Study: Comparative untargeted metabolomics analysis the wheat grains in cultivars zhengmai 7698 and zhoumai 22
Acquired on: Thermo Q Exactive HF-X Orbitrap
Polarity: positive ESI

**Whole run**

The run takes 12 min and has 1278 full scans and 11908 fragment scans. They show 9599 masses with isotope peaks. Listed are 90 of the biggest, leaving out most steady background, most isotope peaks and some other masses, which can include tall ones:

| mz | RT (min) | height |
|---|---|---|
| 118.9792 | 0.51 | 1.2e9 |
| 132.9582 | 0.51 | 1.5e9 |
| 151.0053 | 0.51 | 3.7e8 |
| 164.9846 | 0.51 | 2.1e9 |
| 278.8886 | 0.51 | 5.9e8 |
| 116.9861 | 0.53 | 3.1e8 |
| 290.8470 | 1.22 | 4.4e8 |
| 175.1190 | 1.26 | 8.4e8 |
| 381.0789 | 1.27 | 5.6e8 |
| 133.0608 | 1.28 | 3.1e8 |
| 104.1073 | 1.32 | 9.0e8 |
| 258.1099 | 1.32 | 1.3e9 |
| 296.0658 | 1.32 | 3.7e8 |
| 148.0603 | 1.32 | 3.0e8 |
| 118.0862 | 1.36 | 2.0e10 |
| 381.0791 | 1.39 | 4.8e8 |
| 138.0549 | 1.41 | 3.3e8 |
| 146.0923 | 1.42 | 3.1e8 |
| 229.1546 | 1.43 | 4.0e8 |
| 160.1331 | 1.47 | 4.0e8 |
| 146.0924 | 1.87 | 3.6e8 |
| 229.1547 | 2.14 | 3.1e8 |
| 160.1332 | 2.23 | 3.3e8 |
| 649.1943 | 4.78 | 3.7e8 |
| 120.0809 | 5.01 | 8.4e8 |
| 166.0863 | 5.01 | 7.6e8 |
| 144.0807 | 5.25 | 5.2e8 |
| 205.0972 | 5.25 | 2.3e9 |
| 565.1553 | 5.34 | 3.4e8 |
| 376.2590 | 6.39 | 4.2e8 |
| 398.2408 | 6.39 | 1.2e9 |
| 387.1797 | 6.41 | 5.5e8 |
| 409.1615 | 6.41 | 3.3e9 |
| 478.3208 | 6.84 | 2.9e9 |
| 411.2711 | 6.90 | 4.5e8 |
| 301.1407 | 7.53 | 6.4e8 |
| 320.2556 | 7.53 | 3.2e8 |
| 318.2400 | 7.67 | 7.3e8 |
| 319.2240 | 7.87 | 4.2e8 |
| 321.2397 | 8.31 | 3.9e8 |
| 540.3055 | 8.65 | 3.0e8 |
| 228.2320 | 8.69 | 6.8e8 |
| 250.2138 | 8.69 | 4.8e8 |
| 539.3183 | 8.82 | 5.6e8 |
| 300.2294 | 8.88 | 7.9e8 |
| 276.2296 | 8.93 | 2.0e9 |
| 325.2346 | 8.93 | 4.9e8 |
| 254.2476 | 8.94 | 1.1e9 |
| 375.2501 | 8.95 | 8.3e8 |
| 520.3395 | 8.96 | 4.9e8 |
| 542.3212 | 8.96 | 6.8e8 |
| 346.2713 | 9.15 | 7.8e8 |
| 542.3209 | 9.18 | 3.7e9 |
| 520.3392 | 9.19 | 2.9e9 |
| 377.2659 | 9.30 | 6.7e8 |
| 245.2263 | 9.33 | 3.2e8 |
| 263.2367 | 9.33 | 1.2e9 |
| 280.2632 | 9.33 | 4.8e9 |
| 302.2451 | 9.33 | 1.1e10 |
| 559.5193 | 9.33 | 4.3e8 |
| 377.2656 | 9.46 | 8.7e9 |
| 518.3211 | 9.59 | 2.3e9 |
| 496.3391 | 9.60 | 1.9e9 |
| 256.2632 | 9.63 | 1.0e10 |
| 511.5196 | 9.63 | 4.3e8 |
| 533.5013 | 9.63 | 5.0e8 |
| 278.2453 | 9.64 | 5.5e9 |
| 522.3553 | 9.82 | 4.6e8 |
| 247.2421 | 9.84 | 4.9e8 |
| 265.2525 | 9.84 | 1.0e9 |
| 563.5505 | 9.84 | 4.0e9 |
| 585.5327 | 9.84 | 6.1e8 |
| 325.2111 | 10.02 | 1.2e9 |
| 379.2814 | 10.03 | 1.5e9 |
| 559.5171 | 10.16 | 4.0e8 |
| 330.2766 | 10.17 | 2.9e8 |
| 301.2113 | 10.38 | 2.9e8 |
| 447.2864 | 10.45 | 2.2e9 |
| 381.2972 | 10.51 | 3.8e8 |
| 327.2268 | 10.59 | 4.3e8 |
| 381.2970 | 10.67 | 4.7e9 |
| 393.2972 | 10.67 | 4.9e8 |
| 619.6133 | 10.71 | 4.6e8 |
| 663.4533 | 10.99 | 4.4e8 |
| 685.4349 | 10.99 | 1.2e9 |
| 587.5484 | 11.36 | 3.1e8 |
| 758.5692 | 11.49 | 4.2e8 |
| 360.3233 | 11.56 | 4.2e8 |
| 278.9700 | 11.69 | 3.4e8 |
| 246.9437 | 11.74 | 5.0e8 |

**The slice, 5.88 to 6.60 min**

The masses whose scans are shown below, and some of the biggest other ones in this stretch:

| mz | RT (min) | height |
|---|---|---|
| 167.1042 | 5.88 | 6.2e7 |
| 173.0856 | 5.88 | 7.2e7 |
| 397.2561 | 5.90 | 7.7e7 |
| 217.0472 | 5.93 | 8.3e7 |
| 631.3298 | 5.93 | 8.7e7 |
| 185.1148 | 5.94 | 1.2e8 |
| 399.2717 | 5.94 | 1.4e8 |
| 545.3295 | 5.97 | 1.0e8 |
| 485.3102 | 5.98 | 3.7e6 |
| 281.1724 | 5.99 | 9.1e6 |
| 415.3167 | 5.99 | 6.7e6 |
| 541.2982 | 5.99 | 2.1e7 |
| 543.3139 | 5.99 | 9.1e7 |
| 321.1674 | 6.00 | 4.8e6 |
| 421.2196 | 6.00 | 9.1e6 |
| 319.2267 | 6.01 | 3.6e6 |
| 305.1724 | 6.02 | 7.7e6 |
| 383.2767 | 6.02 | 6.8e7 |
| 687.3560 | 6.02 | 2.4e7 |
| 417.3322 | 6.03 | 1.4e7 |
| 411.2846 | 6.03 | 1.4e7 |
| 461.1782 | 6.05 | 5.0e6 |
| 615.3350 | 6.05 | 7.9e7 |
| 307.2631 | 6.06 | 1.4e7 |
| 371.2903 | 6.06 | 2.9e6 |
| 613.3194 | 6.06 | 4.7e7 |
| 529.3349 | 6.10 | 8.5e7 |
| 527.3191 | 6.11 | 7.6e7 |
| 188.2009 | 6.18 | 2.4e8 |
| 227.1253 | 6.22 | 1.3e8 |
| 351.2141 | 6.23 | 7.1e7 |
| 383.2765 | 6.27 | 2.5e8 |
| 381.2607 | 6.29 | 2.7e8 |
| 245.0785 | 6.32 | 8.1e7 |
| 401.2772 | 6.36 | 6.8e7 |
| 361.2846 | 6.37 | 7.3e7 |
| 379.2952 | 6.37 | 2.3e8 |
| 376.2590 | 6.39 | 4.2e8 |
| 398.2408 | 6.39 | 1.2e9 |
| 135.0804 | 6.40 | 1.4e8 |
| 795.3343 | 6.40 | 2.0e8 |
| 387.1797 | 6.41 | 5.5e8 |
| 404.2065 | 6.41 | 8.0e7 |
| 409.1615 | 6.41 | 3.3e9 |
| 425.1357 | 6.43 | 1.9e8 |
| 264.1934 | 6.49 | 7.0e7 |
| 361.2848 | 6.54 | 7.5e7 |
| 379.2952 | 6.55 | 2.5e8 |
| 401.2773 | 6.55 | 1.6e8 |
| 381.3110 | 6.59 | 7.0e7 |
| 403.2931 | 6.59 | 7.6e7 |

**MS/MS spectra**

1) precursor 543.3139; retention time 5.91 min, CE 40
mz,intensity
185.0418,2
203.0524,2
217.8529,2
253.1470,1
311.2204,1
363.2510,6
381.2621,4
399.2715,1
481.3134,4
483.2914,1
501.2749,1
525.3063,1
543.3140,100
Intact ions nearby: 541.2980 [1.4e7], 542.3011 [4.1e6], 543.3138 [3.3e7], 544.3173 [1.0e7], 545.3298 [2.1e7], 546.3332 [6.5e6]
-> C26H48NaO10+; most likely C26H48O10 as [M+Na]+. No structure assigned.
Peak assignments:
m/z 543.3140 C26H48NaO10+ precursor
m/z 525.3063 C26H46NaO9+ (H2O lost)
m/z 481.3134 C25H46NaO7+ (CH2O3 lost)
m/z 399.2715 C20H40NaO6+
m/z 381.2621 C20H38NaO5+
m/z 363.2510 C20H36NaO4+
m/z 311.2204 C16H32NaO4+
m/z 203.0524 C6H12NaO6+
m/z 185.0418 C6H10NaO5+

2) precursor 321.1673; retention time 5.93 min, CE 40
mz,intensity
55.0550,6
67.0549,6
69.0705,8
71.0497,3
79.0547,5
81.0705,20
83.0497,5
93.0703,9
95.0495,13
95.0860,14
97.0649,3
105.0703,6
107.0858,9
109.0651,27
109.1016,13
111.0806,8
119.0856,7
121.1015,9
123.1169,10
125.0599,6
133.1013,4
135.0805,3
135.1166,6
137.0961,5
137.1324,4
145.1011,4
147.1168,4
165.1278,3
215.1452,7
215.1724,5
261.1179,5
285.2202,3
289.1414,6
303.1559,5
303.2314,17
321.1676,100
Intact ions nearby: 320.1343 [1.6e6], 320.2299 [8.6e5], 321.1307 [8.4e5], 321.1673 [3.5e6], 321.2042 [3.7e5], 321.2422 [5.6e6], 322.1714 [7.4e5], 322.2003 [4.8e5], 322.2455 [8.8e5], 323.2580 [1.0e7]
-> C16H26NaO5+; most likely C16H26O5 as [M+Na]+. No structure assigned.
Peak assignments:
m/z 321.1676 C16H26NaO5+ precursor
m/z 289.1414 C15H22NaO4+ (CH4O lost)
m/z 165.1278 C11H17O+
m/z 147.1168 C11H15+
m/z 145.1011 C11H13+
m/z 137.1324 C10H17+
m/z 137.0961 C9H13O+
m/z 135.1166 C10H15+
m/z 135.0805 C9H11O+
m/z 133.1013 C10H13+
m/z 125.0599 C7H9O2+
m/z 123.1169 C9H15+
m/z 121.1015 C9H13+
m/z 119.0856 C9H11+
m/z 111.0806 C7H11O+
m/z 109.1016 C8H13+
m/z 109.0651 C7H9O+
m/z 107.0858 C8H11+
m/z 105.0703 C8H9+
m/z 97.0649 C6H9O+
m/z 95.0860 C7H11+
m/z 95.0495 C6H7O+
m/z 93.0703 C7H9+
m/z 83.0497 C5H7O+
m/z 81.0705 C6H9+
m/z 79.0547 C6H7+
m/z 71.0497 C4H7O+
m/z 69.0705 C5H9+
m/z 67.0549 C5H7+
m/z 55.0550 C4H7+

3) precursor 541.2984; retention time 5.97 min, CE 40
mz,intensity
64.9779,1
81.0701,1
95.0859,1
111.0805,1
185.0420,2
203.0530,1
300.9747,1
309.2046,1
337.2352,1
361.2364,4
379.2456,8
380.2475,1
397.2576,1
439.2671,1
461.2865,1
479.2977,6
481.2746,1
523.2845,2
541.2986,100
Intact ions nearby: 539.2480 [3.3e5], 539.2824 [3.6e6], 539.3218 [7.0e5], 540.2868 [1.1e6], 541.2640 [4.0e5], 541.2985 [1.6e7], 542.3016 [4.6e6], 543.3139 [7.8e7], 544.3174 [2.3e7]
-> C26H46NaO10+; most likely C26H46O10 as [M+Na]+. No structure assigned.
Peak assignments:
m/z 541.2986 C26H46NaO10+ precursor
m/z 479.2977 C25H44NaO7+ (CH2O3 lost)
m/z 439.2671 C22H40NaO7+
m/z 397.2576 C20H38NaO6+
m/z 379.2456 C20H36NaO5+
m/z 361.2364 C20H34NaO4+
m/z 337.2352 C18H34NaO4+
m/z 309.2046 C16H30NaO4+
m/z 203.0530 C6H12NaO6+
m/z 185.0420 C6H10NaO5+
m/z 111.0805 C7H11O+
m/z 95.0859 C7H11+
m/z 81.0701 C6H9+

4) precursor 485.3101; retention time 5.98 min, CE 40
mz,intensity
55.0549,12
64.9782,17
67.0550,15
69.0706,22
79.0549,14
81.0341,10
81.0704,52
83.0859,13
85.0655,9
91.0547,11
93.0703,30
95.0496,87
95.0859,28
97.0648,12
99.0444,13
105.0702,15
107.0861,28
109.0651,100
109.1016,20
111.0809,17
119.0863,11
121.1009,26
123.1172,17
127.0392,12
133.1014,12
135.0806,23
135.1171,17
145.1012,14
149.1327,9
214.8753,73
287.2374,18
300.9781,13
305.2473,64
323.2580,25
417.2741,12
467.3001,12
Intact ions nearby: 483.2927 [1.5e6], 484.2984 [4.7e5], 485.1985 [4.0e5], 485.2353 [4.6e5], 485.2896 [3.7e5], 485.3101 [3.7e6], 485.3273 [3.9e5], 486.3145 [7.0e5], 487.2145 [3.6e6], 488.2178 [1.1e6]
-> Ion formula C26H45O8+; adduct and structure open.
Peak assignments:
m/z 467.3001 C26H43O7+ (H2O lost)
m/z 323.2580 C20H35O3+
m/z 287.2374 C20H31O+
m/z 149.1327 C11H17+
m/z 145.1012 C11H13+
m/z 135.1171 C10H15+
m/z 135.0806 C9H11O+
m/z 133.1014 C10H13+
m/z 127.0392 C6H7O3+
m/z 123.1172 C9H15+
m/z 121.1009 C9H13+
m/z 119.0863 C9H11+
m/z 111.0809 C7H11O+
m/z 109.1016 C8H13+
m/z 109.0651 C7H9O+
m/z 107.0861 C8H11+
m/z 105.0702 C8H9+
m/z 99.0444 C5H7O2+
m/z 97.0648 C6H9O+
m/z 95.0859 C7H11+
m/z 95.0496 C6H7O+
m/z 93.0703 C7H9+
m/z 91.0547 C7H7+
m/z 85.0655 C5H9O+
m/z 83.0859 C6H11+
m/z 81.0704 C6H9+
m/z 81.0341 C5H5O+
m/z 79.0549 C6H7+
m/z 69.0706 C5H9+
m/z 67.0550 C5H7+
m/z 55.0549 C4H7+

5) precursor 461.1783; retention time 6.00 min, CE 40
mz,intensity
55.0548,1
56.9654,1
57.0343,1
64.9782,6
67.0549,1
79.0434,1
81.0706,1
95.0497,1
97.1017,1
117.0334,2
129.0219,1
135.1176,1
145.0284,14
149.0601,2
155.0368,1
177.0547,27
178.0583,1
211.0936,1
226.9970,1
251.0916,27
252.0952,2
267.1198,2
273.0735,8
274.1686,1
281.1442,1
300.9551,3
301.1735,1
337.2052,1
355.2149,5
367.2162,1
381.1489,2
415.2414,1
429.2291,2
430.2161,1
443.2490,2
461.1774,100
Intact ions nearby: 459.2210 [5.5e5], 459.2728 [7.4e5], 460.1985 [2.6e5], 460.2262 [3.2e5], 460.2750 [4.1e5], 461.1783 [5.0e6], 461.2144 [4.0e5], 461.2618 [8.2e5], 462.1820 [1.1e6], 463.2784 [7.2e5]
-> C22H30NaO9+; most likely C22H30O9 as [M+Na]+. No structure assigned. Class: Cinnamic acids and derivatives.
Peak assignments:
m/z 461.1774 C22H30NaO9+ precursor
m/z 273.0735 C13H14NaO5+
m/z 251.0916 C13H15O5+
m/z 177.0547 C10H9O3+
m/z 149.0601 C9H9O2+
m/z 145.0284 C9H5O2+
m/z 117.0334 C8H5O+
m/z 97.1017 C7H13+
m/z 67.0549 C5H7+
m/z 55.0548 C4H7+

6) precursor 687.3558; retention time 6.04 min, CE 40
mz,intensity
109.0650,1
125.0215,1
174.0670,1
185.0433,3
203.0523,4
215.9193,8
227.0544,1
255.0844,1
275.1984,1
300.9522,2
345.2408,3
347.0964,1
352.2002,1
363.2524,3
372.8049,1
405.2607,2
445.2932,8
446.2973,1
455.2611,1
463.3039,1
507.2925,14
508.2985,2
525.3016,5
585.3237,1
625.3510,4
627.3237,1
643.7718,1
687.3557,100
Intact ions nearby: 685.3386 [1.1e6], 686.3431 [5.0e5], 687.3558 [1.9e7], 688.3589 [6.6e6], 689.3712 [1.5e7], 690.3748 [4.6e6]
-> C32H56NaO14+; most likely C32H56O14 as [M+Na]+. No structure assigned.
Peak assignments:
m/z 687.3557 C32H56NaO14+ precursor
m/z 507.2925 C26H44NaO8+
m/z 463.3039 C25H44NaO6+
m/z 445.2932 C25H42NaO5+
m/z 363.2524 C20H36NaO4+
m/z 347.0964 C12H20NaO10+
m/z 345.2408 C20H34NaO3+
m/z 275.1984 C16H28NaO2+
m/z 255.0844 C10H16NaO6+
m/z 203.0523 C6H12NaO6+
m/z 185.0433 C6H10NaO5+
m/z 125.0215 C4H6NaO3+
m/z 109.0650 C7H9O+

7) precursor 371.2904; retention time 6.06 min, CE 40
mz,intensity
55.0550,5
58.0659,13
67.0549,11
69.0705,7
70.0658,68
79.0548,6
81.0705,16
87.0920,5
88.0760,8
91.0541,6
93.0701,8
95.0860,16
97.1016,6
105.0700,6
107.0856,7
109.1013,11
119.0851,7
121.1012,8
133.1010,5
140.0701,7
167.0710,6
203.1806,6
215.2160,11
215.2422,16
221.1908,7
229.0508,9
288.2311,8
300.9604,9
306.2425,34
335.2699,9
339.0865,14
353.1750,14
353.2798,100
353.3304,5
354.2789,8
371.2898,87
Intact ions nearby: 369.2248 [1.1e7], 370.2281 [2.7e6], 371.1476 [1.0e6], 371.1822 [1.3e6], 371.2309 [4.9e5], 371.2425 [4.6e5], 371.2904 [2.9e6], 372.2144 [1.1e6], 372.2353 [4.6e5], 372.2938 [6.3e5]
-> Tentative composition C20H39N2O4+. The spectrum may be mixed.
Peak assignments:
m/z 371.2898 C20H39N2O4+ precursor
m/z 353.2798 C20H37N2O3+ (H2O lost)
m/z 335.2699 C20H35N2O2+ (2 H2O lost)
m/z 221.1908 C15H25O+
m/z 203.1806 C15H23+
m/z 167.0710 C9H11O3+
m/z 140.0701 C7H10NO2+
m/z 133.1010 C10H13+
m/z 121.1012 C9H13+
m/z 119.0851 C9H11+
m/z 109.1013 C8H13+
m/z 107.0856 C8H11+
m/z 105.0700 C8H9+
m/z 97.1016 C7H13+
m/z 95.0860 C7H11+
m/z 93.0701 C7H9+
m/z 91.0541 C7H7+
m/z 88.0760 C4H10NO+
m/z 87.0920 C4H11N2+
m/z 81.0705 C6H9+
m/z 79.0548 C6H7+
m/z 70.0658 C4H8N+
m/z 69.0705 C5H9+
m/z 67.0549 C5H7+
m/z 58.0659 C3H8N+
m/z 55.0550 C4H7+

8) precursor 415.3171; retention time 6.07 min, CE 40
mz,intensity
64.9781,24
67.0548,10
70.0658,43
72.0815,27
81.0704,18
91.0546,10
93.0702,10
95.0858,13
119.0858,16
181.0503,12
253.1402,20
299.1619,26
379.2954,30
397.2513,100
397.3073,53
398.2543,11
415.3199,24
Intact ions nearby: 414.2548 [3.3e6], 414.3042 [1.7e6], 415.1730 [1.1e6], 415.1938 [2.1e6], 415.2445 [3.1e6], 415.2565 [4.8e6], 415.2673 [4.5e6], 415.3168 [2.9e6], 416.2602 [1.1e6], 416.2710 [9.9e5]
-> Precursor loses H2O to 397.3073. Small ions: 119.0858 C9H11+, 95.0858 C7H11+, 93.0702 C7H9+, 91.0546 C7H7+, 81.0704 C6H9+, 72.0815 C4H10N+, 70.0658 C4H8N+, 67.0548 C5H7+. The spectrum may be mixed.

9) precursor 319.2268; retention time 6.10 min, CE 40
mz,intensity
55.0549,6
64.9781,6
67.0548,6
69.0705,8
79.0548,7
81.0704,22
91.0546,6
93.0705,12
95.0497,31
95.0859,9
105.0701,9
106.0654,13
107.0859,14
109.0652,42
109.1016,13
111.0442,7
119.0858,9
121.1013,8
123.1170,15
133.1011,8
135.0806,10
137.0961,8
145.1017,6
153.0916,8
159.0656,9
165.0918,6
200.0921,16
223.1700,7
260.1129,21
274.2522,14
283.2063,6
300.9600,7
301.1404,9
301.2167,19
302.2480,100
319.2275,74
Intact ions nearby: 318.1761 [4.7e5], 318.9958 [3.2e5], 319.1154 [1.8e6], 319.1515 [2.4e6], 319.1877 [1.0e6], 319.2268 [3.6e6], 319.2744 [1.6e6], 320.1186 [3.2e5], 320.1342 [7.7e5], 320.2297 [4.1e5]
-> Ion formula C20H31O3+; adduct and structure open. The spectrum may be mixed.
Peak assignments:
m/z 319.2275 C20H31O3+ precursor
m/z 301.2167 C20H29O2+ (H2O lost)
m/z 283.2063 C20H27O+ (2 H2O lost)
m/z 223.1700 C14H23O2+ (C6H8O lost)
m/z 165.0918 C10H13O2+
m/z 153.0916 C9H13O2+
m/z 145.1017 C11H13+
m/z 137.0961 C9H13O+
m/z 135.0806 C9H11O+
m/z 133.1011 C10H13+
m/z 123.1170 C9H15+
m/z 121.1013 C9H13+
m/z 119.0858 C9H11+
m/z 111.0442 C6H7O2+
m/z 109.1016 C8H13+
m/z 109.0652 C7H9O+
m/z 107.0859 C8H11+
m/z 105.0701 C8H9+
m/z 95.0859 C7H11+
m/z 95.0497 C6H7O+
m/z 93.0705 C7H9+
m/z 91.0546 C7H7+
m/z 81.0704 C6H9+
m/z 79.0548 C6H7+
m/z 69.0705 C5H9+
m/z 67.0548 C5H7+
m/z 55.0549 C4H7+

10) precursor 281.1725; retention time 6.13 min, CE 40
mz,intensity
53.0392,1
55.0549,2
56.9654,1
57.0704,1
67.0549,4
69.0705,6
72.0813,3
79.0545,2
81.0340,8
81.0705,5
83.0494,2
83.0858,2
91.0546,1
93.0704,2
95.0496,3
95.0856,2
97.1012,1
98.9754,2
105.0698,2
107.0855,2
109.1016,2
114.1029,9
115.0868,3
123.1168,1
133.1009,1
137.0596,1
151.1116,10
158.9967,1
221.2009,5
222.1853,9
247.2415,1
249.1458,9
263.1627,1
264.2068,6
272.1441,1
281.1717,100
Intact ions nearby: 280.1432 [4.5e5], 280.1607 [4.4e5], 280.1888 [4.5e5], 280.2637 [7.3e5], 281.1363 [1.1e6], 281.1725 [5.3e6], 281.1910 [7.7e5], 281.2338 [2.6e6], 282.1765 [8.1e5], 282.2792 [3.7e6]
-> C14H26NaO4+; most likely C14H26O4 as [M+Na]+. No structure assigned. This scan alone may not settle the call.
Chance of each structure for C14H26O4 [M+Na]+:
Tetradecanedioic acid, O=C(O)CCCCCCCCCCCCC(=O)O, p=8%
not listed, p=92%
Peak assignments:
m/z 281.1717 C14H26NaO4+ precursor
m/z 263.1627 C14H24NaO3+ (H2O lost)
m/z 151.1116 C10H15O+
m/z 137.0596 C8H9O2+
m/z 133.1009 C10H13+
m/z 123.1168 C9H15+
m/z 109.1016 C8H13+
m/z 107.0855 C8H11+
m/z 105.0698 C8H9+
m/z 97.1012 C7H13+
m/z 95.0856 C7H11+
m/z 95.0496 C6H7O+
m/z 93.0704 C7H9+
m/z 91.0546 C7H7+
m/z 83.0858 C6H11+
m/z 83.0494 C5H7O+
m/z 81.0705 C6H9+
m/z 81.0340 C5H5O+
m/z 79.0545 C6H7+
m/z 69.0705 C5H9+
m/z 67.0549 C5H7+
m/z 57.0704 C4H9+
m/z 55.0549 C4H7+
m/z 53.0392 C4H5+

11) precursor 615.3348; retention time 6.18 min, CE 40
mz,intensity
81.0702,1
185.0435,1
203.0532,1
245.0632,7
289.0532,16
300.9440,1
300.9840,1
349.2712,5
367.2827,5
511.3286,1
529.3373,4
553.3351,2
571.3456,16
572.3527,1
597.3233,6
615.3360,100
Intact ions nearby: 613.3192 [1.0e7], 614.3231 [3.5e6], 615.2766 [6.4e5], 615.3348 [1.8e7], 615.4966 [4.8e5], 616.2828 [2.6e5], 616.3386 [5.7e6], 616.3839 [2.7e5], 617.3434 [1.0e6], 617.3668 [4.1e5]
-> C29H52NaO12+; most likely C29H52O12 as [M+Na]+. No structure assigned.
Peak assignments:
m/z 615.3360 C29H52NaO12+ precursor
m/z 571.3456 C28H52NaO10+ (CO2 lost)
m/z 553.3351 C28H50NaO9+ (CH2O3 lost)
m/z 529.3373 C26H50NaO9+ (C3H2O3 lost)
m/z 511.3286 C28H47O8+
m/z 367.2827 C20H40NaO4+
m/z 349.2712 C20H38NaO3+
m/z 289.0532 C9H14NaO9+
m/z 245.0632 C8H14NaO7+
m/z 203.0532 C6H12NaO6+
m/z 185.0435 C6H10NaO5+
m/z 81.0702 C6H9+

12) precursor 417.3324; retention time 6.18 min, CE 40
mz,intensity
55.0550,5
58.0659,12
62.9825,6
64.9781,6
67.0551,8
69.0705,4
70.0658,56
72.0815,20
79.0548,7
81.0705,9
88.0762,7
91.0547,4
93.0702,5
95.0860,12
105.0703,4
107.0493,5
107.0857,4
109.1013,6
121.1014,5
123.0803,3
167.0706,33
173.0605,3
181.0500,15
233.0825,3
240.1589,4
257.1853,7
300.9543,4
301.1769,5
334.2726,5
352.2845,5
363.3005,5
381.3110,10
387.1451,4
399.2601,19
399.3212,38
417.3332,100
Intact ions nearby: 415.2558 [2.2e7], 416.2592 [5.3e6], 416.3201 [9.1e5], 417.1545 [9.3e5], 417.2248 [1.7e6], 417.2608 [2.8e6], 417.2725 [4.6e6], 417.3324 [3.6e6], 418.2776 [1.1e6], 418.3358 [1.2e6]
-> Tentative composition C22H45N2O5+. Another ion of the same compound would help confirm this. The spectrum may be mixed.
Peak assignments:
m/z 417.3332 C22H45N2O5+ precursor
m/z 381.3110 C22H41N2O3+ (2 H2O lost)
m/z 363.3005 C22H39N2O2+ (3 H2O lost)
m/z 352.2845 C21H38NO3+
m/z 181.0500 C9H9O4+
m/z 173.0605 C11H9O2+
m/z 167.0706 C9H11O3+
m/z 123.0803 C8H11O+
m/z 121.1014 C9H13+
m/z 109.1013 C8H13+
m/z 107.0857 C8H11+
m/z 107.0493 C7H7O+
m/z 105.0703 C8H9+
m/z 95.0860 C7H11+
m/z 93.0702 C7H9+
m/z 91.0547 C7H7+
m/z 88.0762 C4H10NO+
m/z 81.0705 C6H9+
m/z 79.0548 C6H7+
m/z 72.0815 C4H10N+
m/z 70.0658 C4H8N+
m/z 69.0705 C5H9+
m/z 67.0551 C5H7+
m/z 58.0659 C3H8N+
m/z 55.0550 C4H7+

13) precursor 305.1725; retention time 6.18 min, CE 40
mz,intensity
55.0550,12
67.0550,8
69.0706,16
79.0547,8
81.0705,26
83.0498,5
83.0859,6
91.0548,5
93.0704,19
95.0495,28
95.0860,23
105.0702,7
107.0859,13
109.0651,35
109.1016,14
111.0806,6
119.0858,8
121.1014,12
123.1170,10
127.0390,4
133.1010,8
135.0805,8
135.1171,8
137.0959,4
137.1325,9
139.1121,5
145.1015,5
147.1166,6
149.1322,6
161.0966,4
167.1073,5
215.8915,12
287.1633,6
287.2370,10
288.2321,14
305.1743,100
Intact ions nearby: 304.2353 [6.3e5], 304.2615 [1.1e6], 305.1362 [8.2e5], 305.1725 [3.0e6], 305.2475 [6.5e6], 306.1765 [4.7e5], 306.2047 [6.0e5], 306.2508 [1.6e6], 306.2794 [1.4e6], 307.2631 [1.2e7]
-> C16H26NaO4+; most likely C16H26O4 as [M+Na]+. No structure assigned. The spectrum may be mixed.
Peak assignments:
m/z 305.1743 C16H26NaO4+ precursor
m/z 287.1633 C16H24NaO3+ (H2O lost)
m/z 167.1073 C10H15O2+
m/z 161.0966 C11H13O+
m/z 149.1322 C11H17+
m/z 147.1166 C11H15+
m/z 145.1015 C11H13+
m/z 139.1121 C9H15O+
m/z 137.1325 C10H17+
m/z 137.0959 C9H13O+
m/z 135.1171 C10H15+
m/z 135.0805 C9H11O+
m/z 133.1010 C10H13+
m/z 127.0390 C6H7O3+
m/z 123.1170 C9H15+
m/z 121.1014 C9H13+
m/z 119.0858 C9H11+
m/z 111.0806 C7H11O+
m/z 109.1016 C8H13+
m/z 109.0651 C7H9O+
m/z 107.0859 C8H11+
m/z 105.0702 C8H9+
m/z 95.0860 C7H11+
m/z 95.0495 C6H7O+
m/z 93.0704 C7H9+
m/z 91.0548 C7H7+
m/z 83.0859 C6H11+
m/z 83.0498 C5H7O+
m/z 81.0705 C6H9+
m/z 79.0547 C6H7+
m/z 69.0706 C5H9+
m/z 67.0550 C5H7+
m/z 55.0550 C4H7+

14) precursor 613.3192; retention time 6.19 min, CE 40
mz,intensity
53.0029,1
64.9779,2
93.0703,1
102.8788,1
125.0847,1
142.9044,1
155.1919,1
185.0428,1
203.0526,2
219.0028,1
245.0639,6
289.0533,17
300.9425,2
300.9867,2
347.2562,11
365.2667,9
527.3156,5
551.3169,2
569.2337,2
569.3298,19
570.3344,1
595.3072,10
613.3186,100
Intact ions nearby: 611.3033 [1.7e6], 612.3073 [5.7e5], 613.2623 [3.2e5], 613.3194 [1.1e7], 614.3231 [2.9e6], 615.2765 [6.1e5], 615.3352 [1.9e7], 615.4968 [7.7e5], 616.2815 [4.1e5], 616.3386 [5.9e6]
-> C29H50NaO12+; most likely C29H50O12 as [M+Na]+. No structure assigned.
Peak assignments:
m/z 613.3186 C29H50NaO12+ precursor
m/z 569.3298 C28H50NaO10+ (CO2 lost)
m/z 365.2667 C20H38NaO4+
m/z 347.2562 C20H36NaO3+
m/z 289.0533 C9H14NaO9+
m/z 245.0639 C8H14NaO7+
m/z 203.0526 C6H12NaO6+
m/z 185.0428 C6H10NaO5+
m/z 93.0703 C7H9+
m/z 53.0029 C3HO+

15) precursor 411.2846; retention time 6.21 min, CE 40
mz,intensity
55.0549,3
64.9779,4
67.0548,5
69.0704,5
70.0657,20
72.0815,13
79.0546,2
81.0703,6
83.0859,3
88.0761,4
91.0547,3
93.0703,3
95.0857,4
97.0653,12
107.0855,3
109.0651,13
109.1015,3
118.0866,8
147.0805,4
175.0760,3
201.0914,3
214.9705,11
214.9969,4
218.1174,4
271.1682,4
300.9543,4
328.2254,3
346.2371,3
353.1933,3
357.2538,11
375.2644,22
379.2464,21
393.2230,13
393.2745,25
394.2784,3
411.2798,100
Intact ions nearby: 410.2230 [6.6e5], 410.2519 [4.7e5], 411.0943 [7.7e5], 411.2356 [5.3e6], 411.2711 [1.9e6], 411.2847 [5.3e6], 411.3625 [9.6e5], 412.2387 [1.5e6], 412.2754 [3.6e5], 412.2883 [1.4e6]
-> Precursor loses H2O to 393.2745, 2 H2O to 375.2644, 3 H2O to 357.2538. Small ions: 147.0805 C10H11O+, 118.0866 C5H12NO2+, 109.1015 C8H13+, 109.0651 C7H9O+, 107.0855 C8H11+, 97.0653 C6H9O+, 95.0857 C7H11+, 93.0703 C7H9+, 91.0547 C7H7+, 88.0761 C4H10NO+, 83.0859 C6H11+, 81.0703 C6H9+, 79.0546 C6H7+, 72.0815 C4H10N+, 70.0657 C4H8N+, 69.0704 C5H9+, 67.0548 C5H7+, 55.0549 C4H7+. The spectrum may be mixed.

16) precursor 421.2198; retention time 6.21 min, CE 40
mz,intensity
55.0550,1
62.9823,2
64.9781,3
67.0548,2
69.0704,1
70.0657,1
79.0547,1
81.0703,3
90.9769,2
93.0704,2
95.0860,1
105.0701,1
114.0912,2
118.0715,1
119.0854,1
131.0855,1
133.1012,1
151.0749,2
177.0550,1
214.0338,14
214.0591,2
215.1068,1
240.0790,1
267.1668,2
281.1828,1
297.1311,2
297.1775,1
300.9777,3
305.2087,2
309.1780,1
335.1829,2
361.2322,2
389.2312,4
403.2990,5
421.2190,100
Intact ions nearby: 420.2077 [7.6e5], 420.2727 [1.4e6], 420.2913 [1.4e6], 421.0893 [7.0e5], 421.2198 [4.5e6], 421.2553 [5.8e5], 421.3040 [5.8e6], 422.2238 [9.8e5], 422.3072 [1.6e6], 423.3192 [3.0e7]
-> Tentative composition C21H34NaO7+. The spectrum may be mixed.

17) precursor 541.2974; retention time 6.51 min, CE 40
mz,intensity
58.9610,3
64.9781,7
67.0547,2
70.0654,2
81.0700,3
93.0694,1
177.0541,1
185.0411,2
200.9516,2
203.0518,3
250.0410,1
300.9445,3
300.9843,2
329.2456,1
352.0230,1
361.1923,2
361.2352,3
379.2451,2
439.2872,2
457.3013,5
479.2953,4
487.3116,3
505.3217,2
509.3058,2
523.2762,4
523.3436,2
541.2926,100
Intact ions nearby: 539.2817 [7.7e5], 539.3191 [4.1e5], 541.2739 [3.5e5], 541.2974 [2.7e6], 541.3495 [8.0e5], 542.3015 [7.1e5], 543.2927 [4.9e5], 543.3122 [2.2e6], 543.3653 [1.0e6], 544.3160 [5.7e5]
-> Precursor loses HCl to 505.3217, C6H10O5 to 379.2451, C6H12O6 to 361.2352. Small ions: 81.0700 C6H9+, 70.0654 C4H8N+, 67.0547 C5H7+.

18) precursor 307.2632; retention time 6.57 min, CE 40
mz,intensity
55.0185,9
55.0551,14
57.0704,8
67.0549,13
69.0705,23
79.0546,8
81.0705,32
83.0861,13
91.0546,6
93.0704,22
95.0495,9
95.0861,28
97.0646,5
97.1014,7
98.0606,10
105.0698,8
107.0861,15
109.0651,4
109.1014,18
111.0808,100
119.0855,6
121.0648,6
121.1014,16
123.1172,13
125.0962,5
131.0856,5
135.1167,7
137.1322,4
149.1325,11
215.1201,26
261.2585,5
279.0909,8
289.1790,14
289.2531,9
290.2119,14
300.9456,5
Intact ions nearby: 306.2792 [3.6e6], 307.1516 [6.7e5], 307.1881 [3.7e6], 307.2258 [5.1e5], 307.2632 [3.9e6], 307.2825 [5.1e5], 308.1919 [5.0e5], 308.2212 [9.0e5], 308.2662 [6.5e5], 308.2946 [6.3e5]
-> Ion formula C20H35O2+; adduct and structure open.
Peak assignments:
m/z 289.2531 C20H33O+ (H2O lost)
m/z 261.2585 C19H33+ (CH2O2 lost)
m/z 149.1325 C11H17+
m/z 137.1322 C10H17+
m/z 135.1167 C10H15+
m/z 131.0856 C10H11+
m/z 125.0962 C8H13O+
m/z 123.1172 C9H15+
m/z 121.1014 C9H13+
m/z 121.0648 C8H9O+
m/z 119.0855 C9H11+
m/z 111.0808 C7H11O+
m/z 109.1014 C8H13+
m/z 109.0651 C7H9O+
m/z 107.0861 C8H11+
m/z 105.0698 C8H9+
m/z 97.1014 C7H13+
m/z 97.0646 C6H9O+
m/z 95.0861 C7H11+
m/z 95.0495 C6H7O+
m/z 93.0704 C7H9+
m/z 91.0546 C7H7+
m/z 83.0861 C6H11+
m/z 81.0705 C6H9+
m/z 79.0546 C6H7+
m/z 69.0705 C5H9+
m/z 67.0549 C5H7+
m/z 57.0704 C4H9+
m/z 55.0551 C4H7+
m/z 55.0185 C3H3O+

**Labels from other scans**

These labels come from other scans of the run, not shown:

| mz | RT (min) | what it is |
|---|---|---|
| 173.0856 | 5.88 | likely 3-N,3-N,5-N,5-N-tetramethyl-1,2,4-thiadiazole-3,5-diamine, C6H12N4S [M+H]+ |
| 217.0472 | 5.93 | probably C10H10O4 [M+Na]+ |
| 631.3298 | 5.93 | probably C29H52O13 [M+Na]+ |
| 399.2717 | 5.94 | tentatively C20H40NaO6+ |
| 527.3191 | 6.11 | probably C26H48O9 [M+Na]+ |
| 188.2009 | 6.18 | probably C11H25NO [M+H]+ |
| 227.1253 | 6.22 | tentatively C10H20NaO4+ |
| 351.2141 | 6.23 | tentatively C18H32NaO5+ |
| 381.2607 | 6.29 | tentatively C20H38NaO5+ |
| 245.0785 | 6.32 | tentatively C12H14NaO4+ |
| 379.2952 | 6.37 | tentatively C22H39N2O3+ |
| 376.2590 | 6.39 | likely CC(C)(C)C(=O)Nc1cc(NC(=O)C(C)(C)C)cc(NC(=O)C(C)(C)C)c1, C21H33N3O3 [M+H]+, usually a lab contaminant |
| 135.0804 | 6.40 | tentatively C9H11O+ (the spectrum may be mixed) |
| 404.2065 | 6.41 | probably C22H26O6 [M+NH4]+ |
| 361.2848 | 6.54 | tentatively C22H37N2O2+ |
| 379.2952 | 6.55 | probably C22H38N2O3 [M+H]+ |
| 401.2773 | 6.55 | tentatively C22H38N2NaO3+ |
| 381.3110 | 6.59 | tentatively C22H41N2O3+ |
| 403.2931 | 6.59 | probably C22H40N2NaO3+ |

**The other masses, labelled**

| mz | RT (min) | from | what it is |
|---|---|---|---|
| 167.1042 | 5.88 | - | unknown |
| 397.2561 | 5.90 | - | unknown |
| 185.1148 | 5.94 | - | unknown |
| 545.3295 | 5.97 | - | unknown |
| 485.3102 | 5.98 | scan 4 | C26H45O8+ |
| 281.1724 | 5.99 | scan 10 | probably C14H26O4 [M+Na]+ |
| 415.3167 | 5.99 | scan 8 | unknown |
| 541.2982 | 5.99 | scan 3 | probably C26H46O10 [M+Na]+ |
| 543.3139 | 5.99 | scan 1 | probably C26H48O10 [M+Na]+ |
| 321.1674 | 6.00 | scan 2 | probably C16H26O5 [M+Na]+ |
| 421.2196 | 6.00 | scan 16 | tentatively C21H34NaO7+ (the spectrum may be mixed) |
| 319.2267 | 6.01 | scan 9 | C20H31O3+ (the spectrum may be mixed) |
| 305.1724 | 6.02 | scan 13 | probably C16H26O4 [M+Na]+ (the spectrum may be mixed) |
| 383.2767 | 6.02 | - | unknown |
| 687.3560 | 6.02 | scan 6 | probably C32H56O14 [M+Na]+ |
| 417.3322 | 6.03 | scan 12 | tentatively C22H45N2O5+ (the spectrum may be mixed) |
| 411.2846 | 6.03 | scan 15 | unknown |
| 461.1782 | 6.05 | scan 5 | probably C22H30O9 [M+Na]+ |
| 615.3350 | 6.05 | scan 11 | probably C29H52O12 [M+Na]+ |
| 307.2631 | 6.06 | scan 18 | C20H35O2+ |
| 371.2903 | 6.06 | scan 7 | tentatively C20H39N2O4+ (the spectrum may be mixed) |
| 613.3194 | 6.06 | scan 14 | probably C29H50O12 [M+Na]+ |
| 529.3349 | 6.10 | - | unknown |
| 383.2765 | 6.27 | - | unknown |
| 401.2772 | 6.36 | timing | probably [M+Na]+ of the molecule that gives 379.2952 (tentatively C22H38N2O3) |
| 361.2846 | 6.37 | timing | probably [M+H-H2O]+ of the molecule that gives 379.2952 (tentatively C22H38N2O3) |
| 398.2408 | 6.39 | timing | probably [M+Na]+ of the molecule that gives 376.2590 (C21H33N3O3), usually a lab contaminant |
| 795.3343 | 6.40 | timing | probably [2M+Na]+ of the molecule that gives 404.2065 (C22H26O6) |
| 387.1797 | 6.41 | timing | probably [M+H]+ of the molecule that gives 404.2065 (C22H26O6) |
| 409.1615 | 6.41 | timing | probably [M+Na]+ of the molecule that gives 404.2065 (C22H26O6) |
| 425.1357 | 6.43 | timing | probably [M+K]+ of the molecule that gives 404.2065 (C22H26O6) |
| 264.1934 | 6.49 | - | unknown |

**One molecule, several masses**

- At 6.37 min, 3 masses probably come from one molecule, C22H38N2O3: 379.2952 [M+H]+, 401.2772 [M+Na]+ and 361.2846 [M+H-H2O]+.
- At 6.39 min, 2 masses probably come from one molecule, likely CC(C)(C)C(=O)Nc1cc(NC(=O)C(C)(C)C)cc(NC(=O)C(C)(C)C)c1 (C21H33N3O3), usually a lab contaminant: 376.2590 [M+H]+ and 398.2408 [M+Na]+.
- At 6.41 min, 5 masses probably come from one molecule, C22H26O6: 404.2065 [M+NH4]+, 387.1797 [M+H]+, 409.1615 [M+Na]+, 425.1357 [M+K]+ and 795.3343 [2M+Na]+.